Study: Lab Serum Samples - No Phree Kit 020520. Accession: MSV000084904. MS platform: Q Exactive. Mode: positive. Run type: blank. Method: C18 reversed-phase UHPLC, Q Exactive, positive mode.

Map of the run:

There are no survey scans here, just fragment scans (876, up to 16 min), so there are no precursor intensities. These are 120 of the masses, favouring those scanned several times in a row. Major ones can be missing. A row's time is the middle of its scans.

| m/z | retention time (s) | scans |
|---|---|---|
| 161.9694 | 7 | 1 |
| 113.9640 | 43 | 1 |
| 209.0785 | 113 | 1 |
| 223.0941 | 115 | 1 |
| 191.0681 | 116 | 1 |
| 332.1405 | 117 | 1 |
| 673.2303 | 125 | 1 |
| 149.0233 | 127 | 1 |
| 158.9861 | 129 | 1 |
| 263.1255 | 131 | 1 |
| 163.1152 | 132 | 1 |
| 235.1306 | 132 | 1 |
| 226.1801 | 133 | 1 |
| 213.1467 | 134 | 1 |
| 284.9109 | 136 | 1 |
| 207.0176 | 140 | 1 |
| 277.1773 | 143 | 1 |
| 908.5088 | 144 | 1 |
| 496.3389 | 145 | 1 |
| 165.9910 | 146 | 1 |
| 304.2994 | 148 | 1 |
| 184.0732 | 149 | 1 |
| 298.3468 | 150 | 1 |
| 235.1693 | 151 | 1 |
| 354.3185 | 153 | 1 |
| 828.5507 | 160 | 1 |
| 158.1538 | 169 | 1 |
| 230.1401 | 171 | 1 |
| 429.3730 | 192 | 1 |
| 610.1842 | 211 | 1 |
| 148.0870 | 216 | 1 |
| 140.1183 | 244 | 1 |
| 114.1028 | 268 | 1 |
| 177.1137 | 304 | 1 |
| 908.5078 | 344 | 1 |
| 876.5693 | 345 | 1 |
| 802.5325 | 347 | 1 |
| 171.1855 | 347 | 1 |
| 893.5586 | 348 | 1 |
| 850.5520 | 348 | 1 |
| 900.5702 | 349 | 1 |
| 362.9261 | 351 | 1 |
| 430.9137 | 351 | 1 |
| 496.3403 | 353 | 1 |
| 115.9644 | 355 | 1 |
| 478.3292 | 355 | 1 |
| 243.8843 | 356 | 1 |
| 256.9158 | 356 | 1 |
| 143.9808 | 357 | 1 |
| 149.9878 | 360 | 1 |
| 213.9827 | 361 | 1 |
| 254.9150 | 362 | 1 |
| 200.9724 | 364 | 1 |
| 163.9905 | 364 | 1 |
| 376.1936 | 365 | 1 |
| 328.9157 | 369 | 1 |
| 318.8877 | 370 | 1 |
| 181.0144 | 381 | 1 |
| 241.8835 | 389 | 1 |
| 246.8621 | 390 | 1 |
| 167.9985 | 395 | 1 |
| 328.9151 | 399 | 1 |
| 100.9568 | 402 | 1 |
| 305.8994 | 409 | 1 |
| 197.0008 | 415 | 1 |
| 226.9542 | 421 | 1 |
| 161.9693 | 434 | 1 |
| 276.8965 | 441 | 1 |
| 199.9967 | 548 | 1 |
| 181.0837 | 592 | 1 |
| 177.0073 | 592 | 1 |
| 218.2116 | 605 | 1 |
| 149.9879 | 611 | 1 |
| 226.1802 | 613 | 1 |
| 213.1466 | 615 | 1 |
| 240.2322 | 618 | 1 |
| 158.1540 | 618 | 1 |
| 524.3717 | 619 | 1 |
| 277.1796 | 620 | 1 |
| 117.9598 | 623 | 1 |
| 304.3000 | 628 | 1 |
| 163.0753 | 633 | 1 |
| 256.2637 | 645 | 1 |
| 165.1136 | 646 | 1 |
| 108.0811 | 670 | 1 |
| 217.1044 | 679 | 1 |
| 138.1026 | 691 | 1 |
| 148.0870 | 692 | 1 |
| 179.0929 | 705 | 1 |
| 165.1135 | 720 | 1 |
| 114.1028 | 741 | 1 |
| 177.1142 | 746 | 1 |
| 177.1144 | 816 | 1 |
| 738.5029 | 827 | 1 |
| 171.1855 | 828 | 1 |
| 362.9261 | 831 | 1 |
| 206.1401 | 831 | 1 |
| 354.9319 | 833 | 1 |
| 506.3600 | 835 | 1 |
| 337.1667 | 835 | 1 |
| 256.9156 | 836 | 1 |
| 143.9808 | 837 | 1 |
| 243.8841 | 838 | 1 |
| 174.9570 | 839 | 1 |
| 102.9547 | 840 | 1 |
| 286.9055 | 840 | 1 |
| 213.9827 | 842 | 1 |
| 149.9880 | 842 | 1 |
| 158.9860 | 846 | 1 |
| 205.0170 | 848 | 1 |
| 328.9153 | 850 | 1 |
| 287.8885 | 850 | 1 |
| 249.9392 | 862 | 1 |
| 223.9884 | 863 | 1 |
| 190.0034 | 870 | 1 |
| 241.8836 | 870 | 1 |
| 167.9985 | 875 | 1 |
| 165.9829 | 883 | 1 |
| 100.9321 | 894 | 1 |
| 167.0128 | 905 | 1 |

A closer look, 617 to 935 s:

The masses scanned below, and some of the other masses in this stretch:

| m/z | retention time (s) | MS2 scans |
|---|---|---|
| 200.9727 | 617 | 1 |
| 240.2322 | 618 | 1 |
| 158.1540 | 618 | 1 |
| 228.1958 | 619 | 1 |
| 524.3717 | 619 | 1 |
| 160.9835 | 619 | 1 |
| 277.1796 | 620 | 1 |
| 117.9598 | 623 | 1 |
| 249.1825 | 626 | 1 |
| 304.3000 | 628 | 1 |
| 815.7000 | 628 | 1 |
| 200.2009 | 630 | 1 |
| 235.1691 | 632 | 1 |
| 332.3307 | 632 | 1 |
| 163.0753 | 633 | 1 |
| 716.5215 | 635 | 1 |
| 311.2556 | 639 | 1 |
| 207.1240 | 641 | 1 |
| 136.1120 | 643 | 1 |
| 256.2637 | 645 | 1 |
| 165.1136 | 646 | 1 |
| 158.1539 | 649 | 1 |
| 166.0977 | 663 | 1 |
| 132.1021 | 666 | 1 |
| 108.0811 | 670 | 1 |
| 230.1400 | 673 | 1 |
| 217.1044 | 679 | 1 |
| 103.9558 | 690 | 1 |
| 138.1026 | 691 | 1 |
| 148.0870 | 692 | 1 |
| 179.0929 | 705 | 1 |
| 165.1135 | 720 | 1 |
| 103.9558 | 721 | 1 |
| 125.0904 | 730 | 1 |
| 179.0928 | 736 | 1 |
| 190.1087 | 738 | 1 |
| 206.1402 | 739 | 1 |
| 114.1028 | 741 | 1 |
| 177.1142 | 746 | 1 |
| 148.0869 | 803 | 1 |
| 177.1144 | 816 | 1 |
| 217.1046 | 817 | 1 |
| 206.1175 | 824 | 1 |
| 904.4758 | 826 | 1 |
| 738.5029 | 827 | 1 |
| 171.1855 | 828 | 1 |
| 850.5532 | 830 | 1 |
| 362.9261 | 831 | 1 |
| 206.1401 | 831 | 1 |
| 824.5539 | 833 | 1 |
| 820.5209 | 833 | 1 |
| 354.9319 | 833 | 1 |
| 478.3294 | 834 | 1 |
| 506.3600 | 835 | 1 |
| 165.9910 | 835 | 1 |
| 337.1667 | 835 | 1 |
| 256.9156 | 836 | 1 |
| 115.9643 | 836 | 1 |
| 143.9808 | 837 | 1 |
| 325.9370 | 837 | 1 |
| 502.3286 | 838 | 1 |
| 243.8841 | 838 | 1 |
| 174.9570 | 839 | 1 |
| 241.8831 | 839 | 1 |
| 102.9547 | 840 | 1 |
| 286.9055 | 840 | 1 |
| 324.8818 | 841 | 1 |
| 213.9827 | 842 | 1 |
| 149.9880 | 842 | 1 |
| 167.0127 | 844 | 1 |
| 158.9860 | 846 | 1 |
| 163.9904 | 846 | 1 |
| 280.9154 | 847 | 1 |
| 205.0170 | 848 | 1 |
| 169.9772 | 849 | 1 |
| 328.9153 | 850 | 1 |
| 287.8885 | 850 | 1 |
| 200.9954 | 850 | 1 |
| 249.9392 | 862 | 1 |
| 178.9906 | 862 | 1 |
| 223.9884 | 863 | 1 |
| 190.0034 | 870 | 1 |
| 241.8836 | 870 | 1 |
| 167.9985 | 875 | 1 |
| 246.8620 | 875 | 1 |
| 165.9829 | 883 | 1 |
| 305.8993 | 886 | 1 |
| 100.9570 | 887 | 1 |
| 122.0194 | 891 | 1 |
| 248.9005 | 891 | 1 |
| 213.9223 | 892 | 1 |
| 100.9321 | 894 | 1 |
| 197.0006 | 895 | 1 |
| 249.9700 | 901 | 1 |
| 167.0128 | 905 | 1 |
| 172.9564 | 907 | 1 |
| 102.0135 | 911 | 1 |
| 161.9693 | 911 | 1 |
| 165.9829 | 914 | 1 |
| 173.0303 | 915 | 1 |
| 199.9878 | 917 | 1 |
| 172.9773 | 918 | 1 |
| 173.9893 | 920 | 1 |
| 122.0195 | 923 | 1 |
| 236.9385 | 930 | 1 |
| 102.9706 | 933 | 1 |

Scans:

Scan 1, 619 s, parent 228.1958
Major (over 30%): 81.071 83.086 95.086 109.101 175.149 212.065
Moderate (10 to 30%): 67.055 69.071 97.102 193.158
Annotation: Ion formula C13H26NO2+; adduct and structure open. (p = 1.00)

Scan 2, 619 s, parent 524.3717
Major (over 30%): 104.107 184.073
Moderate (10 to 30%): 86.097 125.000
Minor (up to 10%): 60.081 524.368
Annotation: Assigned product ions: 184.073 C5H15NO4P+, 125.000 C2H6O4P+, 104.107 C5H14NO+, 86.097 C5H12N+, 60.081 C3H10N+. Lipid: LPC 18:0 (C26H54NO7P, [M+H]+).

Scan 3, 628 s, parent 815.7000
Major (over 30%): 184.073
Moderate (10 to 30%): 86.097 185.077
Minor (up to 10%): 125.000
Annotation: Lipid: SM 42:1;O2 (C47H95N2O6P, [M+H]+). Only the total of carbons and double bonds is known.

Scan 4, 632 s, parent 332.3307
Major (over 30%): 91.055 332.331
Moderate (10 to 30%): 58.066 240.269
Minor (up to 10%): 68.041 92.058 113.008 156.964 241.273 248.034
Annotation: Fragment formulas: 240.269 C16H34N+, 91.055 C7H7+, 58.066 C3H8N+. [M]+ of C23H42N: Benzyl-dimethyl-tetradecylammonium, CCCCCCCCCCCCCC[N+](C)(C)Cc1ccccc1, or an isomer much like it. (p = 0.96). Likely class: Benzene and substituted derivatives.
Structure candidates for C23H42N [M]+, most likely first: Benzyl-dimethyl-tetradecylammonium, CCCCCCCCCCCCCC[N+](C)(C)Cc1ccccc1: 50% | other: 50%

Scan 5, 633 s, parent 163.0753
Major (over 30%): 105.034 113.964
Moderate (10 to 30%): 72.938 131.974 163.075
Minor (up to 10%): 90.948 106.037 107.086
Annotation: Ion formula C10H11O2+; adduct and structure open. (p = 0.92)

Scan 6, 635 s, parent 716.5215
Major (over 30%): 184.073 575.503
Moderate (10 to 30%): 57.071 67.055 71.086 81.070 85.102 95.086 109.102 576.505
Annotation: Ion formula C39H75NO8P+; adduct and structure open. (p = 1.00) Likely class: Glycerophospholipids.

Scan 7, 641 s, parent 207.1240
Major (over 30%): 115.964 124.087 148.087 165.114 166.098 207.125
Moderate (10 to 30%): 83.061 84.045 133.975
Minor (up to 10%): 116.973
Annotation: Ion formula C10H15N4O+; adduct and structure open. (p = 0.95)

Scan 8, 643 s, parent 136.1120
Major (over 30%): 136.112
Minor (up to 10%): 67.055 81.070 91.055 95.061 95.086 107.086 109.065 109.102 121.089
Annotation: Ion formula C9H14N+; adduct and structure open. (p = 1.00)

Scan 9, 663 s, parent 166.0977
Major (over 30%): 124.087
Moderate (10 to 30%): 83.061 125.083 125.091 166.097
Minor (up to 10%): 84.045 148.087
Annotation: Assigned ions: 148.087 C8H10N3+, 124.087 C6H10N3+, 84.045 C4H6NO+, 83.061 C4H7N2+. C8H12N3O+; most likely C8H11N3O as [M+H]+. No structure assigned. (p = 0.89).
Structure candidates for C8H11N3O [M+H]+, most likely first: N-(2,5-dimethylpyrimidin-4-yl)acetamide, CC(=O)Nc1nc(C)ncc1C (in silico): 9% | CC(=O)Nc1cnc(C)nc1C (in silico): 4% | CC(=O)Nc1nc(C)cnc1C (in silico): 4% | other: 83%

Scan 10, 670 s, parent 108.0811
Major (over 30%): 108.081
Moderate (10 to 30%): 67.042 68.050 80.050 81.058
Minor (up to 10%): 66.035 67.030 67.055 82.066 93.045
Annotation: Ion formula C7H10N+; adduct and structure open. (p = 0.99)

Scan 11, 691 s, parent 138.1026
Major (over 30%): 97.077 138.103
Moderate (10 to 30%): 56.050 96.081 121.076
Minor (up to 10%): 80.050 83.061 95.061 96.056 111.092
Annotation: Peaks explained: 121.076 C7H9N2+, 97.077 C5H9N2+, 96.081 C6H10N+, 56.050 C3H6N+. Ion formula C7H12N3+; adduct and structure open. (p = 0.99)

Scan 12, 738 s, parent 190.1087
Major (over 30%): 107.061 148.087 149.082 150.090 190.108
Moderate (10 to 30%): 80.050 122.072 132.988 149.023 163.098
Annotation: Ion formula C9H12N5+; adduct and structure open. (p = 0.97)

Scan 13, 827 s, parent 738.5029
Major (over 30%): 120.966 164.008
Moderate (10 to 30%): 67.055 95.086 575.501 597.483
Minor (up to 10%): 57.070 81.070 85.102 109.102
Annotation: Assigned product ions: 575.501 C35H68NaO4+, 164.008 C2H8NNaO4P+, 95.086 C7H11+, 67.055 C5H7+. C39H74NNaO8P+; most likely C39H74NO8P as [M+Na]+. No structure assigned. (p = 0.94) Likely class: Glycerophospholipids.

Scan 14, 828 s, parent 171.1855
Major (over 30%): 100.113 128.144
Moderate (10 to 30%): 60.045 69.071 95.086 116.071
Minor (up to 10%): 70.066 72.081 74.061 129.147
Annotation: Fragment formulas: 128.144 C8H18N+, 100.113 C6H14N+. Ion formula C10H23N2+; adduct and structure open. (p = 0.98)

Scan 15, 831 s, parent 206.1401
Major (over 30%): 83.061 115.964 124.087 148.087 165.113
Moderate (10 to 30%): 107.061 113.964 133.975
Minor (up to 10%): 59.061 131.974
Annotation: Ion formula C10H16N5+; adduct and structure open. (p = 0.90)

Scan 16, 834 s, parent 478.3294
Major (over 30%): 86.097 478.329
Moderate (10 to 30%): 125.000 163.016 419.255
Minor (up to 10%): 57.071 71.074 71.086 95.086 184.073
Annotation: [M+H-H2O]+ of LPC 16:0, C24H50NO7P. (p = 0.95)

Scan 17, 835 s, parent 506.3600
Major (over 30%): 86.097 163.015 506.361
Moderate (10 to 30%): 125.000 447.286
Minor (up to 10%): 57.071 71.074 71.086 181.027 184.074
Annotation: Ion formula C26H53NO6P+; adduct and structure open. (p = 1.00) Likely class: Glycerophospholipids.

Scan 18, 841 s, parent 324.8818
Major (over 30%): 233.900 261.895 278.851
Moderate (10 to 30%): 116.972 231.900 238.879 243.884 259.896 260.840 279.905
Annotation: Likely inorganic or metal-containing ion. (p = 0.80)

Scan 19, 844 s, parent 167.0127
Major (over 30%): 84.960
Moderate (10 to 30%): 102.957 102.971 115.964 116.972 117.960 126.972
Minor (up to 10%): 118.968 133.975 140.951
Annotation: Likely inorganic or metal-containing ion. (p = 0.80)

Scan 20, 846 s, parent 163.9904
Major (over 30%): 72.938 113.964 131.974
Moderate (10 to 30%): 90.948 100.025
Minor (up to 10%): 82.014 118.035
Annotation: Likely iron adduct ion: FeC5H6N3+. (p = 0.89)

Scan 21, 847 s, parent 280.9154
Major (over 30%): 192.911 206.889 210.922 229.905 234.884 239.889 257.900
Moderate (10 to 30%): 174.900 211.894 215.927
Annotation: Likely inorganic or metal-containing ion. (p = 0.80)

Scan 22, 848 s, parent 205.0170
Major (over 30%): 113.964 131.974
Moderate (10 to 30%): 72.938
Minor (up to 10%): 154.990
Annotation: Likely inorganic or metal-containing ion. (p = 0.80)

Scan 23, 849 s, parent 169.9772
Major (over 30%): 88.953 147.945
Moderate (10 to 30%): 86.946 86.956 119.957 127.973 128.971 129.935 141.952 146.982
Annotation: Likely inorganic or metal-containing ion. (p = 0.80)

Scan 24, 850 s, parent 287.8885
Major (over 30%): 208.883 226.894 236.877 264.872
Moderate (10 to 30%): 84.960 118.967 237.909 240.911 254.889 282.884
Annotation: Likely inorganic or metal-containing ion. (p = 0.80)

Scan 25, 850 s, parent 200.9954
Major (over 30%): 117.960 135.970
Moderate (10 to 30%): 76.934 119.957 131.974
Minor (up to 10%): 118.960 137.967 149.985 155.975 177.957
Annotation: Likely inorganic or metal-containing ion. (p = 0.80)

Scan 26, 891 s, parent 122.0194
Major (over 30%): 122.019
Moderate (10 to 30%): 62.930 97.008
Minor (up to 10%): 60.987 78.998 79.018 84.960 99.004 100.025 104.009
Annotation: Mass differences fit H2O to 104.009. Formula: undetermined. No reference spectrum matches.

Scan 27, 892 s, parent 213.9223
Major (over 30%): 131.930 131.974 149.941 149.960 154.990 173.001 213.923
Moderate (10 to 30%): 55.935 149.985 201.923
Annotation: Likely inorganic or metal-containing ion. (p = 0.80)

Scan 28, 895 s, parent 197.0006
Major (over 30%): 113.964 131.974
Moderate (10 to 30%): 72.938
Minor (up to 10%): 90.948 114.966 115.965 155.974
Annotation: Likely inorganic or metal-containing ion. (p = 0.80)

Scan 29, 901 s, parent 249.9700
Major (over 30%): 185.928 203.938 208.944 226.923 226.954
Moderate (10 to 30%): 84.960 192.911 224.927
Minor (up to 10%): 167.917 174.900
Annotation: Likely inorganic or metal-containing ion. (p = 0.80)

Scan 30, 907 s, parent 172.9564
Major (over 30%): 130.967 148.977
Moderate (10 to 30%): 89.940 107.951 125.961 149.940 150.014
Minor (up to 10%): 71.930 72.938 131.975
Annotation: Likely inorganic or metal-containing ion. (p = 0.80)

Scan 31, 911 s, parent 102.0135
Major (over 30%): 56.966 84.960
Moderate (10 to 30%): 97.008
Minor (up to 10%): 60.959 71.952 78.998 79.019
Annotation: Likely inorganic or metal-containing ion. (p = 0.80)

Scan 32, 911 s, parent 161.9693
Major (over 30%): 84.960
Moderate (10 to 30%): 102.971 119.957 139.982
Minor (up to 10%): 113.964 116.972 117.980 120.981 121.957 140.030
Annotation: Likely inorganic or metal-containing ion. (p = 0.80)

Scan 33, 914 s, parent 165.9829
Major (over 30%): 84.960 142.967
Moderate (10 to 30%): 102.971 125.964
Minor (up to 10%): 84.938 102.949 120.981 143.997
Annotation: Likely inorganic or metal-containing ion. (p = 0.80)

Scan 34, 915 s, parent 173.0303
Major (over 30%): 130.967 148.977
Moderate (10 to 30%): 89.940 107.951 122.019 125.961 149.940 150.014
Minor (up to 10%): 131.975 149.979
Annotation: Likely inorganic or metal-containing ion. (p = 0.80)

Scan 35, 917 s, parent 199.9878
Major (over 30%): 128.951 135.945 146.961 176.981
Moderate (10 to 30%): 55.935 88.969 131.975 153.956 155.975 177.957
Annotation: Likely inorganic or metal-containing ion. (p = 0.80)

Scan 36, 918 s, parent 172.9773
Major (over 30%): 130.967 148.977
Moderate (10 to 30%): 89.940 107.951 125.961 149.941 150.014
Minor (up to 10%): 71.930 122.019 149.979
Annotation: Likely inorganic or metal-containing ion. (p = 0.80)

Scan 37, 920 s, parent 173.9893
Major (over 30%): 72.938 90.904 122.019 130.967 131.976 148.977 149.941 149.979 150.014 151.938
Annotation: Likely inorganic or metal-containing ion. (p = 0.80)

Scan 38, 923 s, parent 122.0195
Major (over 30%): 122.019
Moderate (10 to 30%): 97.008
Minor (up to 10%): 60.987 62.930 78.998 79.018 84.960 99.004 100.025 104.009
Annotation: Mass differences fit H2O to 104.009. Formula: undetermined. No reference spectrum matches.

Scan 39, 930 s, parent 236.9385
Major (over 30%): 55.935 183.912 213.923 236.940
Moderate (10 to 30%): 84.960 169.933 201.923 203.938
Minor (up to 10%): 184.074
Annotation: Likely inorganic or metal-containing ion. (p = 0.80)

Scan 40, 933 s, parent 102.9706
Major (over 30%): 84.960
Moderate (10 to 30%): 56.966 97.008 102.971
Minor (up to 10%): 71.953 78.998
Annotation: Likely inorganic or metal-containing ion. (p = 0.80)

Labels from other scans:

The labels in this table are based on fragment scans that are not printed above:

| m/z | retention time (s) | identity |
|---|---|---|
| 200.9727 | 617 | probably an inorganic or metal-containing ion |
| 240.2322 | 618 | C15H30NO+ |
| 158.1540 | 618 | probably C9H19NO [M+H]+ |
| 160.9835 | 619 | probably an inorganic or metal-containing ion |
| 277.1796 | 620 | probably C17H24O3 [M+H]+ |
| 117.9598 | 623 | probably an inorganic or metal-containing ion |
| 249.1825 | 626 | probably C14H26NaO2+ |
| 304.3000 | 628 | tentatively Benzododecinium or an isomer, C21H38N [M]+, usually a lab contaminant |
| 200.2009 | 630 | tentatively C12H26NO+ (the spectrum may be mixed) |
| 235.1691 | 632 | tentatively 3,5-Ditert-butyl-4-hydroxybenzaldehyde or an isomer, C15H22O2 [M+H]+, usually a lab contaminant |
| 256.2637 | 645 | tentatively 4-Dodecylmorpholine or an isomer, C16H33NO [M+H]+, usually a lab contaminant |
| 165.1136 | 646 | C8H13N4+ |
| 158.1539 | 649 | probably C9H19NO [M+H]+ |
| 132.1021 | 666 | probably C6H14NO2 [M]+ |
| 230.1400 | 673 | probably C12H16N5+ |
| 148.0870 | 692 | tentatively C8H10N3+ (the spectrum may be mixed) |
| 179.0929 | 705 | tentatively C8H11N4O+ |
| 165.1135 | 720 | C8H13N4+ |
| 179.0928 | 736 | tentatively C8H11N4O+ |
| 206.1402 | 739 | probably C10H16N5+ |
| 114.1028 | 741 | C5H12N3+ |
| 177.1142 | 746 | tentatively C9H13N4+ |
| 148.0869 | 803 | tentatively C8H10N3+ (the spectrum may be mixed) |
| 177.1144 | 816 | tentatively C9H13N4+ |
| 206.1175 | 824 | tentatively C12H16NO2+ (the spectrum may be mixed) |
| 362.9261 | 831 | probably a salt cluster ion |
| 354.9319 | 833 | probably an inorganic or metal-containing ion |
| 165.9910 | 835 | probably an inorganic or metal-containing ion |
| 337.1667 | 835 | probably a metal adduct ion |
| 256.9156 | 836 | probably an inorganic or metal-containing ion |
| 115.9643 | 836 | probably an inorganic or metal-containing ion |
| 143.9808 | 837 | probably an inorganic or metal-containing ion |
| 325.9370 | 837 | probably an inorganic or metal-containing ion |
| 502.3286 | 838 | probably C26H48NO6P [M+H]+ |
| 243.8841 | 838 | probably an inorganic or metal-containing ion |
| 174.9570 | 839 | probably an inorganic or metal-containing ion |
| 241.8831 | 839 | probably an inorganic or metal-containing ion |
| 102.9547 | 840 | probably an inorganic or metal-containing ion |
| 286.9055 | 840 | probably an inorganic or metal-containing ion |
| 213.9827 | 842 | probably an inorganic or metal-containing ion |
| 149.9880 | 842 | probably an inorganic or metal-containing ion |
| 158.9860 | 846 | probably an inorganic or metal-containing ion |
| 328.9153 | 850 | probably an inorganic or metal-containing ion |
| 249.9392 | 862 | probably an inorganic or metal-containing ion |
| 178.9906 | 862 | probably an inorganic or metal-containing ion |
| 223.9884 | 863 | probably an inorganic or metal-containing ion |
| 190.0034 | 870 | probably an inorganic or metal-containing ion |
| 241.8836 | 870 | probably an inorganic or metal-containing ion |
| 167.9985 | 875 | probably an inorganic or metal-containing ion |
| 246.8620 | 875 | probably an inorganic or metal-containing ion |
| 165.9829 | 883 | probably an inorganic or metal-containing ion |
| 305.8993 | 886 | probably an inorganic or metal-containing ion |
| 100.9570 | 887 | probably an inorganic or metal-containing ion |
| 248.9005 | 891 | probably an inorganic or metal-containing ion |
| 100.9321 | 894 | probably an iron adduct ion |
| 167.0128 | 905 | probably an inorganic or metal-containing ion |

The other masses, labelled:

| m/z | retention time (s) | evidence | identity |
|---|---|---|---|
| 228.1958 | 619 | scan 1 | C13H26NO2+ |
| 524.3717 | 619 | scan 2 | LPC 18:0, C26H54NO7P [M+H]+ |
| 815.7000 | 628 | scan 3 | SM 42:1;O2, C47H95N2O6P [M+H]+ |
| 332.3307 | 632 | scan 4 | Benzyl-dimethyl-tetradecylammonium or an isomer, C23H42N [M]+, usually a lab contaminant |
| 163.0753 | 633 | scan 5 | C10H11O2+ |
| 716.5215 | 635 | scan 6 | C39H75NO8P+ |
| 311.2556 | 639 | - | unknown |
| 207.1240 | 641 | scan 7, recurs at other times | C10H15N4O+ (perhaps background, or a peak's tail) |
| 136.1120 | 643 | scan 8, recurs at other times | C9H14N+ (perhaps background, or a peak's tail) |
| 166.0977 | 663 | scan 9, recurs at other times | probably C8H11N3O [M+H]+ (perhaps background, or a peak's tail) |
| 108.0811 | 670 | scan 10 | C7H10N+ |
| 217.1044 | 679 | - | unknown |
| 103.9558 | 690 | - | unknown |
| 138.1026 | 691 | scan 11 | C7H12N3+ |
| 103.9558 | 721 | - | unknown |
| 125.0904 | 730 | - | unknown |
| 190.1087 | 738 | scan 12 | C9H12N5+ |
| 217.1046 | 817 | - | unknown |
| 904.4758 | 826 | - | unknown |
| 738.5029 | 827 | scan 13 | probably C39H74NO8P [M+Na]+ |
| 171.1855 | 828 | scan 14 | C10H23N2+ |
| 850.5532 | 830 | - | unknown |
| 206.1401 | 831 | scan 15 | C10H16N5+ |
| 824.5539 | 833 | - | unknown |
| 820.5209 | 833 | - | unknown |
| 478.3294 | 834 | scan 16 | LPC 16:0, C24H50NO7P [M+H-H2O]+ |
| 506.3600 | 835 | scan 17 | C26H53NO6P+ |
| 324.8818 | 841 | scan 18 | probably an inorganic or metal-containing ion |
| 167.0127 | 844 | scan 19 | probably an inorganic or metal-containing ion |
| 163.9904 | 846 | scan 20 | probably an iron adduct ion |
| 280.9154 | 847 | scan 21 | probably an inorganic or metal-containing ion |
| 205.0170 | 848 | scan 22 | probably an inorganic or metal-containing ion |
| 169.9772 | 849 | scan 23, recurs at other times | probably an inorganic or metal-containing ion (perhaps background, or a peak's tail) |
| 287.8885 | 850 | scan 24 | probably an inorganic or metal-containing ion |
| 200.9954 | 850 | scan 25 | probably an inorganic or metal-containing ion |
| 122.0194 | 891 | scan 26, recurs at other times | unknown (perhaps background, or a peak's tail) |
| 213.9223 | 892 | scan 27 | probably an inorganic or metal-containing ion |
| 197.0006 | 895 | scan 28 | probably an inorganic or metal-containing ion |
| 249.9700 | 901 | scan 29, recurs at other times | probably an inorganic or metal-containing ion (perhaps background, or a peak's tail) |
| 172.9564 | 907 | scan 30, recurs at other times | probably an inorganic or metal-containing ion (perhaps background, or a peak's tail) |
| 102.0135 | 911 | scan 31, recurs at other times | probably an inorganic or metal-containing ion (perhaps background, or a peak's tail) |
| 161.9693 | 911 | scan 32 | probably an inorganic or metal-containing ion |
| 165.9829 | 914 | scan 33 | probably an inorganic or metal-containing ion |
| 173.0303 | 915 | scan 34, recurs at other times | probably an inorganic or metal-containing ion (perhaps background, or a peak's tail) |
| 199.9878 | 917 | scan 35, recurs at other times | probably an inorganic or metal-containing ion (perhaps background, or a peak's tail) |
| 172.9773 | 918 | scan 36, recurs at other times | probably an inorganic or metal-containing ion (perhaps background, or a peak's tail) |
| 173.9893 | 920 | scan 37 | probably an inorganic or metal-containing ion |
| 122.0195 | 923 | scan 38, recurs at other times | unknown (perhaps background, or a peak's tail) |
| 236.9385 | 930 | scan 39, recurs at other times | probably an inorganic or metal-containing ion (perhaps background, or a peak's tail) |
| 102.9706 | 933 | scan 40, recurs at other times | probably an inorganic or metal-containing ion (perhaps background, or a peak's tail) |